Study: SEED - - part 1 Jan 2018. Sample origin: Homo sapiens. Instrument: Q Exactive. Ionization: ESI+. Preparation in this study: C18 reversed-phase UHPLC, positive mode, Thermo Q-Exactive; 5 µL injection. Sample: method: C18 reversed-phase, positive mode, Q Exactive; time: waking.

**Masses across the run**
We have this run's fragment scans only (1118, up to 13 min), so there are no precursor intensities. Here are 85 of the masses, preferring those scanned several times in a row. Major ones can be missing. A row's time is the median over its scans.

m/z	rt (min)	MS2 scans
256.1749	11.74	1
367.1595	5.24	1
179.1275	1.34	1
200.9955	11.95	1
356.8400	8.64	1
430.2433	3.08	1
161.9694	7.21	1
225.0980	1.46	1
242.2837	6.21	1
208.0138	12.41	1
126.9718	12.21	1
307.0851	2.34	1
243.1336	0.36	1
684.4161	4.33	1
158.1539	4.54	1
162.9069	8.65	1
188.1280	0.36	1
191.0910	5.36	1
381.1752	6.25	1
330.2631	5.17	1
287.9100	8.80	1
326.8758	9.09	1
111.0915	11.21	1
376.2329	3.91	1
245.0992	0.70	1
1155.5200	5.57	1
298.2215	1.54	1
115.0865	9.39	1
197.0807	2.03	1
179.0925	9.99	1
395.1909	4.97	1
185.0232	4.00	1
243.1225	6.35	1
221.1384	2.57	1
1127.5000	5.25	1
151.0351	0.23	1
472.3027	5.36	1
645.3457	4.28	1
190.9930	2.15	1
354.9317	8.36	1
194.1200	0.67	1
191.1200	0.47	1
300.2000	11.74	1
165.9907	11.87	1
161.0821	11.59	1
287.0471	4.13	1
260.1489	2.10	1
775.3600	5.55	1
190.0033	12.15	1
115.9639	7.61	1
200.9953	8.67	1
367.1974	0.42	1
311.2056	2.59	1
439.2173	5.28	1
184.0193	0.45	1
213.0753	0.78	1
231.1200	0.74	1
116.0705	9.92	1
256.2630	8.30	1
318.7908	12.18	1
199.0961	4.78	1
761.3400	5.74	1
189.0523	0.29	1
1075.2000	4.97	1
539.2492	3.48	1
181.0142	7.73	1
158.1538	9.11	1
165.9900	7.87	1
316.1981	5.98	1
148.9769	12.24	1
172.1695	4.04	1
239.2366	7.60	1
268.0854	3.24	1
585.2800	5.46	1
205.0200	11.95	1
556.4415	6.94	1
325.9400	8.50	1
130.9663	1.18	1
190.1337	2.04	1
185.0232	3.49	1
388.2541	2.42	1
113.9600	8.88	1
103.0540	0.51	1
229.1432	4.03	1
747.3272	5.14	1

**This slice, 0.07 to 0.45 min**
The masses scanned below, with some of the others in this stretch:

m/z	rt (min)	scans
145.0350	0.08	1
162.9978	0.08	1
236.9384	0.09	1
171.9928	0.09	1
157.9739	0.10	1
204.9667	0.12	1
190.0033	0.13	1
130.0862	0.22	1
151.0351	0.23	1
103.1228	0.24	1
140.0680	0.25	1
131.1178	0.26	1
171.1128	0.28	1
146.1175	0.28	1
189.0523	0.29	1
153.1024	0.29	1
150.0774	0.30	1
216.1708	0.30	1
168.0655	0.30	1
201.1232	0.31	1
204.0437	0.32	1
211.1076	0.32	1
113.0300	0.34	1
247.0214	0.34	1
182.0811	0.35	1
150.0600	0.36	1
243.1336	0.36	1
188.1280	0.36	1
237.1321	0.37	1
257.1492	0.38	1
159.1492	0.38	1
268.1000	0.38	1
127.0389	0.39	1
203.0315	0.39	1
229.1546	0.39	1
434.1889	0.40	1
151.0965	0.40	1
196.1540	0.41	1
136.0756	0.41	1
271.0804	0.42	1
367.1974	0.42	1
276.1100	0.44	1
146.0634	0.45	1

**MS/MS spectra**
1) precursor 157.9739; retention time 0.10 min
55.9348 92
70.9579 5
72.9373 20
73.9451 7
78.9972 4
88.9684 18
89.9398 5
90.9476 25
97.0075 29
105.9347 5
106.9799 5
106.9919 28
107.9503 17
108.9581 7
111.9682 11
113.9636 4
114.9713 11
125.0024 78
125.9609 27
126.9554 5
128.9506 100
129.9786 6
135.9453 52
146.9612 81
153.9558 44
Likely inorganic or metal-containing ion.

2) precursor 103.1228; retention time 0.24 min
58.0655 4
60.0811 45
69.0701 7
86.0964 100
[M+H]+ of C5H14N2, probably Cadaverine, NCCCCCN. Likely class: Organonitrogen compounds.
Chance of each structure for C5H14N2 [M+H]+:
  Cadaverine, NCCCCCN: 0.72
  none of these: 0.28
Peaks:
  86.0964: C5H12N+ (loss of NH3)
  60.0811: C3H10N+ (loss of C2H5N)
  58.0655: C3H8N+ (loss of C2H7N)

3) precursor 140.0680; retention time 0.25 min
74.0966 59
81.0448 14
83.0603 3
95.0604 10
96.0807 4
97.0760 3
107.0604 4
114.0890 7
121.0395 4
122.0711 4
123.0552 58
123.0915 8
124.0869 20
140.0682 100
Small ions: 95.0604 C5H7N2+, 81.0448 C4H5N2+.

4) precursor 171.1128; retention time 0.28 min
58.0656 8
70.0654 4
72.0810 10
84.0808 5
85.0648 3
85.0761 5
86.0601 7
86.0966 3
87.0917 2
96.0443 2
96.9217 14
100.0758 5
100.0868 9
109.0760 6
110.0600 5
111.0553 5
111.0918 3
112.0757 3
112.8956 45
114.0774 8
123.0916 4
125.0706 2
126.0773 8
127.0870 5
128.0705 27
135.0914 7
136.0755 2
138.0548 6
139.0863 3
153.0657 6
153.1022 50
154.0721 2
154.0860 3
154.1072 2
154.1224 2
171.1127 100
C8H15N2O2+; most likely C8H14N2O2 as [M+H]+. No structure assigned.
Peaks:
  171.1127: precursor
  154.0860: C8H12NO2+ (loss of NH3)
  153.1022: C8H13N2O+ (loss of H2O)
  139.0863: C7H11N2O+ (loss of CH4O)
  136.0755: C8H10NO+ (loss of H2O + NH3)
  135.0914: C8H11N2+ (loss of 2 H2O)
  128.0705: C6H10NO2+ (loss of C2H5N)
  127.0870: C6H11N2O+ (loss of C2H4O)
  125.0706: C6H9N2O+ (loss of C2H6O)
  123.0916: C7H11N2+ (loss of CH4O2)
  112.0757: C6H10NO+ (loss of C2H5NO)
  111.0918: C6H11N2+ (loss of C2H4O2)
  111.0553: C5H7N2O+ (loss of C3H8O)
  110.0600: C6H8NO+ (loss of C2H7NO)
  109.0760: C6H9N2+ (loss of C2H6O2)
  100.0758: C5H10NO+ (loss of C3H5NO)
  96.0443: C5H6NO+ (loss of C3H9NO)
  87.0917: C4H11N2+ (loss of C4H4O2)
  86.0966: C5H12N+ (loss of C3H3NO2)
  86.0601: C4H8NO+ (loss of C4H7NO)
  85.0761: C4H9N2+ (loss of C4H6O2)
  85.0648: C5H9O+ (loss of C3H6N2O)
  84.0808: C5H10N+ (loss of C3H5NO2)
  72.0810: C4H10N+ (loss of C4H5NO2)
  70.0654: C4H8N+
  58.0656: C3H8N+

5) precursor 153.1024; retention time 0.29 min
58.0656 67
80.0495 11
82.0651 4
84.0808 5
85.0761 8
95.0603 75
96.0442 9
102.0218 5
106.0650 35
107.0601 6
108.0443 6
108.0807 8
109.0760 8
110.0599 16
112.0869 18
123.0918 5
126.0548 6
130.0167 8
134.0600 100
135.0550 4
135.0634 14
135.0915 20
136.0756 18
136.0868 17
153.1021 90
Comes out with scan 4, and together they fit one molecule, C8H14N2O2, as [M+H]+ there and [M+H-H2O]+ here. That would make the ion C8H13N2O+.
Peaks:
  153.1021: precursor
  136.0756: C8H10NO+ (loss of NH3)
  135.0915: C8H11N2+ (loss of H2O)
  123.0918: C7H11N2+ (loss of CH2O)
  110.0599: C6H8NO+ (loss of C2H5N)
  109.0760: C6H9N2+ (loss of C2H4O)
  108.0807: C7H10N+ (loss of CH3NO)
  108.0443: C6H6NO+ (loss of C2H7N)
  107.0601: C6H7N2+ (loss of C2H6O)
  106.0650: C7H8N+ (loss of CH5NO)
  96.0442: C5H6NO+ (loss of C3H7N)
  95.0603: C5H7N2+ (loss of C3H6O)
  85.0761: C4H9N2+ (loss of C4H4O)
  84.0808: C5H10N+ (loss of C3H3NO)
  82.0651: C5H8N+ (loss of C3H5NO)
  80.0495: C5H6N+ (loss of C3H7NO)
  58.0656: C3H8N+ (loss of C5H5NO)

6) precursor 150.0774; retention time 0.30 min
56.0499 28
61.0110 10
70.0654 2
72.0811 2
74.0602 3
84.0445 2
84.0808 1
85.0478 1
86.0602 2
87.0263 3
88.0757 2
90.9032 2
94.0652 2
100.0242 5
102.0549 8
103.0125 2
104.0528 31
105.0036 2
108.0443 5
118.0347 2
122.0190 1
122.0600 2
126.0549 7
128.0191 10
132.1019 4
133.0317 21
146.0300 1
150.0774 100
Ion formula probably C6H8N5+.

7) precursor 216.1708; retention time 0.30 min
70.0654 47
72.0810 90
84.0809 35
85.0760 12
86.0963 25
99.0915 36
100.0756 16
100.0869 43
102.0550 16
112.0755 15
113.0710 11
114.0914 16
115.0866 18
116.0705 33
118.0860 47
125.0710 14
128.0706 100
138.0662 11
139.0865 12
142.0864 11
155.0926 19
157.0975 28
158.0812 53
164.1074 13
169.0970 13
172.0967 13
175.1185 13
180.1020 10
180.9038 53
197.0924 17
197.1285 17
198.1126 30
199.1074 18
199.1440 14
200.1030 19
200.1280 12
Ion formula probably C10H22N3O2+.
Peaks:
  199.1440: C10H19N2O2+ (loss of NH3)
  157.0975: C7H13N2O2+ (loss of C3H9N)
  142.0864: C7H12NO2+ (loss of C3H10N2)
  139.0865: C7H11N2O+
  128.0706: C6H10NO2+ (loss of C4H12N2)
  118.0860: C5H12NO2+ (loss of C5H10N2)
  116.0705: C5H10NO2+
  115.0866: C5H11N2O+
  114.0914: C6H12NO+
  113.0710: C5H9N2O+
  112.0755: C6H10NO+
  102.0550: C4H8NO2+
  100.0869: C4H10N3+
  100.0756: C5H10NO+
  99.0915: C5H11N2+
  86.0963: C5H12N+
  85.0760: C4H9N2+
  84.0809: C5H10N+
  72.0810: C4H10N+
  70.0654: C4H8N+

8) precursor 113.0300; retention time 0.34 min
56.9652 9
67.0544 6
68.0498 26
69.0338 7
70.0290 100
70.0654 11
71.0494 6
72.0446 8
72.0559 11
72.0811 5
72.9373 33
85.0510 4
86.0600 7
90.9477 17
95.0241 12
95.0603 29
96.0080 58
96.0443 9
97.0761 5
Small ions: 68.0498 C4H6N+, 67.0544 C5H7+.

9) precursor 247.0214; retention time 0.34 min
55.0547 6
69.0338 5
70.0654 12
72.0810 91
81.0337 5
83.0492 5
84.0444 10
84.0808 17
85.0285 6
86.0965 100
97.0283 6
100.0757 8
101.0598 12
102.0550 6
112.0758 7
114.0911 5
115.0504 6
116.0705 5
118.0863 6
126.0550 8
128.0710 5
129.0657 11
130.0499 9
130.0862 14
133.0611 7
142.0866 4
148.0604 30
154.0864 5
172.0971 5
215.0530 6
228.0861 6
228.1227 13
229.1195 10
Small ions: 130.0499 C5H8NO3+, 115.0504 C4H7N2O2+, 102.0550 C4H8NO2+, 97.0283 C5H5O2+, 85.0285 C4H5O2+, 84.0444 C4H6NO+, 81.0337 C5H5O+, 70.0654 C4H8N+, 69.0338 C4H5O+.

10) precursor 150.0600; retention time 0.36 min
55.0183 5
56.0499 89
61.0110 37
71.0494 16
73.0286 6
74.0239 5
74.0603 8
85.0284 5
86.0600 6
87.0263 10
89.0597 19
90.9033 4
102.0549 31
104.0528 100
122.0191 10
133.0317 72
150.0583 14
C5H12NO2S+; most likely C5H11NO2S as [M+H]+. No structure assigned. Likely class: Carboxylic acids and derivatives.
Chance of each structure for C5H11NO2S [M+H]+:
  Methionine, CSCCC(N)C(=O)O: 0.15
  none of these: 0.85
Peaks:
  150.0583: precursor
  133.0317: C5H9O2S+ (loss of NH3)
  104.0528: C4H10NS+ (loss of CH2O2)
  102.0549: C4H8NO2+ (loss of CH4S)
  89.0597: C4H9O2+ (loss of CH3NS)
  87.0263: C4H7S+ (loss of CH5NO2)
  86.0600: C4H8NO+ (loss of CH4OS)
  85.0284: C4H5O2+
  74.0603: C3H8NO+ (loss of C2H4OS)
  74.0239: C2H4NO2+ (loss of C3H8S)
  73.0286: C3H5O2+ (loss of C2H7NS)
  71.0494: C4H7O+ (loss of CH5NOS)
  61.0110: C2H5S+ (loss of C3H7NO2)
  56.0499: C3H6N+ (loss of C2H6O2S)
  55.0183: C3H3O+

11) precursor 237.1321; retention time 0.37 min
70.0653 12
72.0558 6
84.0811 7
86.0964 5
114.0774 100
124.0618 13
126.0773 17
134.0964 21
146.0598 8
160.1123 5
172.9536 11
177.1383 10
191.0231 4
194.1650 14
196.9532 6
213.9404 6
Small ions: 84.0811 C5H10N+, 72.0558 C2H6N3+, 70.0653 C4H8N+.

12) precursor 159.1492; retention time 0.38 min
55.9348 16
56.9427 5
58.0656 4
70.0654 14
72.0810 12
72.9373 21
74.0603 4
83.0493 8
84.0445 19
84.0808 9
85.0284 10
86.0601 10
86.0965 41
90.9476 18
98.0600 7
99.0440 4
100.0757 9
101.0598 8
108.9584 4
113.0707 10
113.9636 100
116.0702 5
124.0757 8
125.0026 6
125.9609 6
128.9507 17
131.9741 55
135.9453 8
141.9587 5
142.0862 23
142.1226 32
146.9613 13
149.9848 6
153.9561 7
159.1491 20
[M+H]+ of C8H18N2O, probably C3:0 Cadaverine, CCC(=O)NCCCCCN. Much of the strong signal is not assigned to this ion.

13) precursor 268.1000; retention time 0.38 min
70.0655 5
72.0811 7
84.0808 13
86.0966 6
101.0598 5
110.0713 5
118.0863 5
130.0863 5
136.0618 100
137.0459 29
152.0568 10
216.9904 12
Small ions: 130.0863 C6H12NO2+, 110.0713 C5H8N3+, 101.0598 C5H9O2+, 86.0966 C5H12N+, 84.0808 C5H10N+, 72.0811 C4H10N+, 70.0655 C4H8N+.

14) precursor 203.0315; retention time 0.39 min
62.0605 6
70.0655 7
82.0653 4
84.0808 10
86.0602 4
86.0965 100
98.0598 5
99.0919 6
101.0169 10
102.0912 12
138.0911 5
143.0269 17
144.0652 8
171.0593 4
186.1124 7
Small ions: 98.0598 C5H8NO+, 70.0655 C4H8N+.

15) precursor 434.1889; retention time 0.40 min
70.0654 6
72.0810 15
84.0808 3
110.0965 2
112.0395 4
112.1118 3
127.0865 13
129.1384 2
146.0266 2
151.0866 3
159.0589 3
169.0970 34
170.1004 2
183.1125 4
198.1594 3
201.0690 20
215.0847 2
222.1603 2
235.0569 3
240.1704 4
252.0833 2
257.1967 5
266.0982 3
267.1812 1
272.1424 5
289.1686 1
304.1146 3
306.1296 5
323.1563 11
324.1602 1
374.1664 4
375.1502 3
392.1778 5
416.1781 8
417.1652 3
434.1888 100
C17H32N5O4S2+; most likely C17H31N5O4S2 as [M+H]+. No structure assigned. Likely class: Carboxylic acids and derivatives.
Peaks:
  434.1888: precursor
  416.1781: C17H30N5O3S2+ (loss of H2O)
  392.1778: C15H30N5O3S2+ (loss of C2H2O)
  375.1502: C15H27N4O3S2+ (loss of C2H5NO)
  374.1664: C15H28N5O2S2+ (loss of C2H4O2)
  323.1563: C12H27N4O2S2+
  306.1296: C12H24N3O2S2+
  304.1146: C12H22N3O2S2+
  289.1686: C12H25N4O2S+
  272.1424: C12H22N3O2S+
  267.1812: C13H23N4O2+
  266.0982: C9H20N3O2S2+
  257.1967: C12H25N4O2+
  240.1704: C12H22N3O2+
  222.1603: C12H20N3O+
  198.1594: C10H20N3O+
  183.1125: C9H15N2O2+
  169.0970: C8H13N2O2+
  159.0589: C6H11N2OS+
  151.0866: C8H11N2O+
  146.0266: C5H8NO2S+
  129.1384: C7H17N2+
  127.0865: C6H11N2O+
  112.1118: C7H14N+
  112.0395: C5H6NO2+
  110.0965: C7H12N+
  84.0808: C5H10N+
  72.0810: C4H10N+
  70.0654: C4H8N+

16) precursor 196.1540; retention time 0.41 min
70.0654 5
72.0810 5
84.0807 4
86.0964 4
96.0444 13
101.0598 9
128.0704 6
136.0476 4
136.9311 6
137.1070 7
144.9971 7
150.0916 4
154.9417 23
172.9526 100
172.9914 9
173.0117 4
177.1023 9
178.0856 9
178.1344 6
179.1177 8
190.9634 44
Small ions: 137.1070 C8H13N2+.

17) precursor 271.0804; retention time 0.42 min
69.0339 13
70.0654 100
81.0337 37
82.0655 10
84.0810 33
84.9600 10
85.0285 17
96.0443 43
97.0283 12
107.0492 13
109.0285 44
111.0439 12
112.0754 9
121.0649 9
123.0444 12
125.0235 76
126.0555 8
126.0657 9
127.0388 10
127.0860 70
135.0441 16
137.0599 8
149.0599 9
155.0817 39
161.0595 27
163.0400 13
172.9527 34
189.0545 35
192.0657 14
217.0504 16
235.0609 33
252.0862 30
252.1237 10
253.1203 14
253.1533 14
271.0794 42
Neutral losses: C6H10O4 to 125.0235, C6H10O5 to 109.0285. Small ions: 155.0817 C7H11N2O2+, 127.0388 C6H7O3+, 126.0657 C5H8N3O+, 126.0555 C6H8NO2+, 125.0235 C6H5O3+, 123.0444 C7H7O2+, 121.0649 C8H9O+, 111.0439 C6H7O2+, 109.0285 C6H5O2+, 107.0492 C7H7O+, 97.0283 C5H5O2+, 96.0443 C5H6NO+, 85.0285 C4H5O2+, 84.0810 C5H10N+, 82.0655 C5H8N+, 81.0337 C5H5O+, 70.0654 C4H8N+, 69.0339 C4H5O+.

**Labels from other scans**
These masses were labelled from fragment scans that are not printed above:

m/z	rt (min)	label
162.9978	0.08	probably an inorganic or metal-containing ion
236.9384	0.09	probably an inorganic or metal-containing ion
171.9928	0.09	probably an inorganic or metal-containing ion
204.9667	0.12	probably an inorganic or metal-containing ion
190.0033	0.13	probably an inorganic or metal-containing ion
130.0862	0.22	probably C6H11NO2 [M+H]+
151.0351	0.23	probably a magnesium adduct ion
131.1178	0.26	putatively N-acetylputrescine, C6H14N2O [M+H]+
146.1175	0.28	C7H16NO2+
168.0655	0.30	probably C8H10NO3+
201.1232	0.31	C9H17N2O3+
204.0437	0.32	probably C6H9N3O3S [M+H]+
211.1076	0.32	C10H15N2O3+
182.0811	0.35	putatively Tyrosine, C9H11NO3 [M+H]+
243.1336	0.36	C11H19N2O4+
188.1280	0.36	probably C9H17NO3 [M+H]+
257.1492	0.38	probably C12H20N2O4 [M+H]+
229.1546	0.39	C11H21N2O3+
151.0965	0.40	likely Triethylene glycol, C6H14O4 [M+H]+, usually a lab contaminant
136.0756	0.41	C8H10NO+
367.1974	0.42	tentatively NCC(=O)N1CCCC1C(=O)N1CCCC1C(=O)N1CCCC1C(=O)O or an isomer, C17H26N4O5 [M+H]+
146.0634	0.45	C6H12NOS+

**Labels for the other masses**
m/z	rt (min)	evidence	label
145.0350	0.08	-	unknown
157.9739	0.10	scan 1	probably an inorganic or metal-containing ion
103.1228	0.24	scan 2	likely Cadaverine, C5H14N2 [M+H]+
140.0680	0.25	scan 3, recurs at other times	unknown (perhaps background, or a peak's tail)
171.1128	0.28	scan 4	probably C8H14N2O2 [M+H]+
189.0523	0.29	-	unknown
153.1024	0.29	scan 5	C8H13N2O+
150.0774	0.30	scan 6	tentatively C6H8N5+
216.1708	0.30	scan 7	tentatively C10H22N3O2+
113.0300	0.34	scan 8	unknown
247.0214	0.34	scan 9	unknown
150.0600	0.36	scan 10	probably C5H11NO2S [M+H]+
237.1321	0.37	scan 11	unknown
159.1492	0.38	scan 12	likely C3:0 Cadaverine, C8H18N2O [M+H]+ (the spectrum may be mixed)
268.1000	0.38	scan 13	unknown
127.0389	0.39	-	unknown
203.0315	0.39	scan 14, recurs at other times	unknown (perhaps background, or a peak's tail)
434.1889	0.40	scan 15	probably C17H31N5O4S2 [M+H]+
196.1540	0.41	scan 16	unknown
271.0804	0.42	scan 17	unknown
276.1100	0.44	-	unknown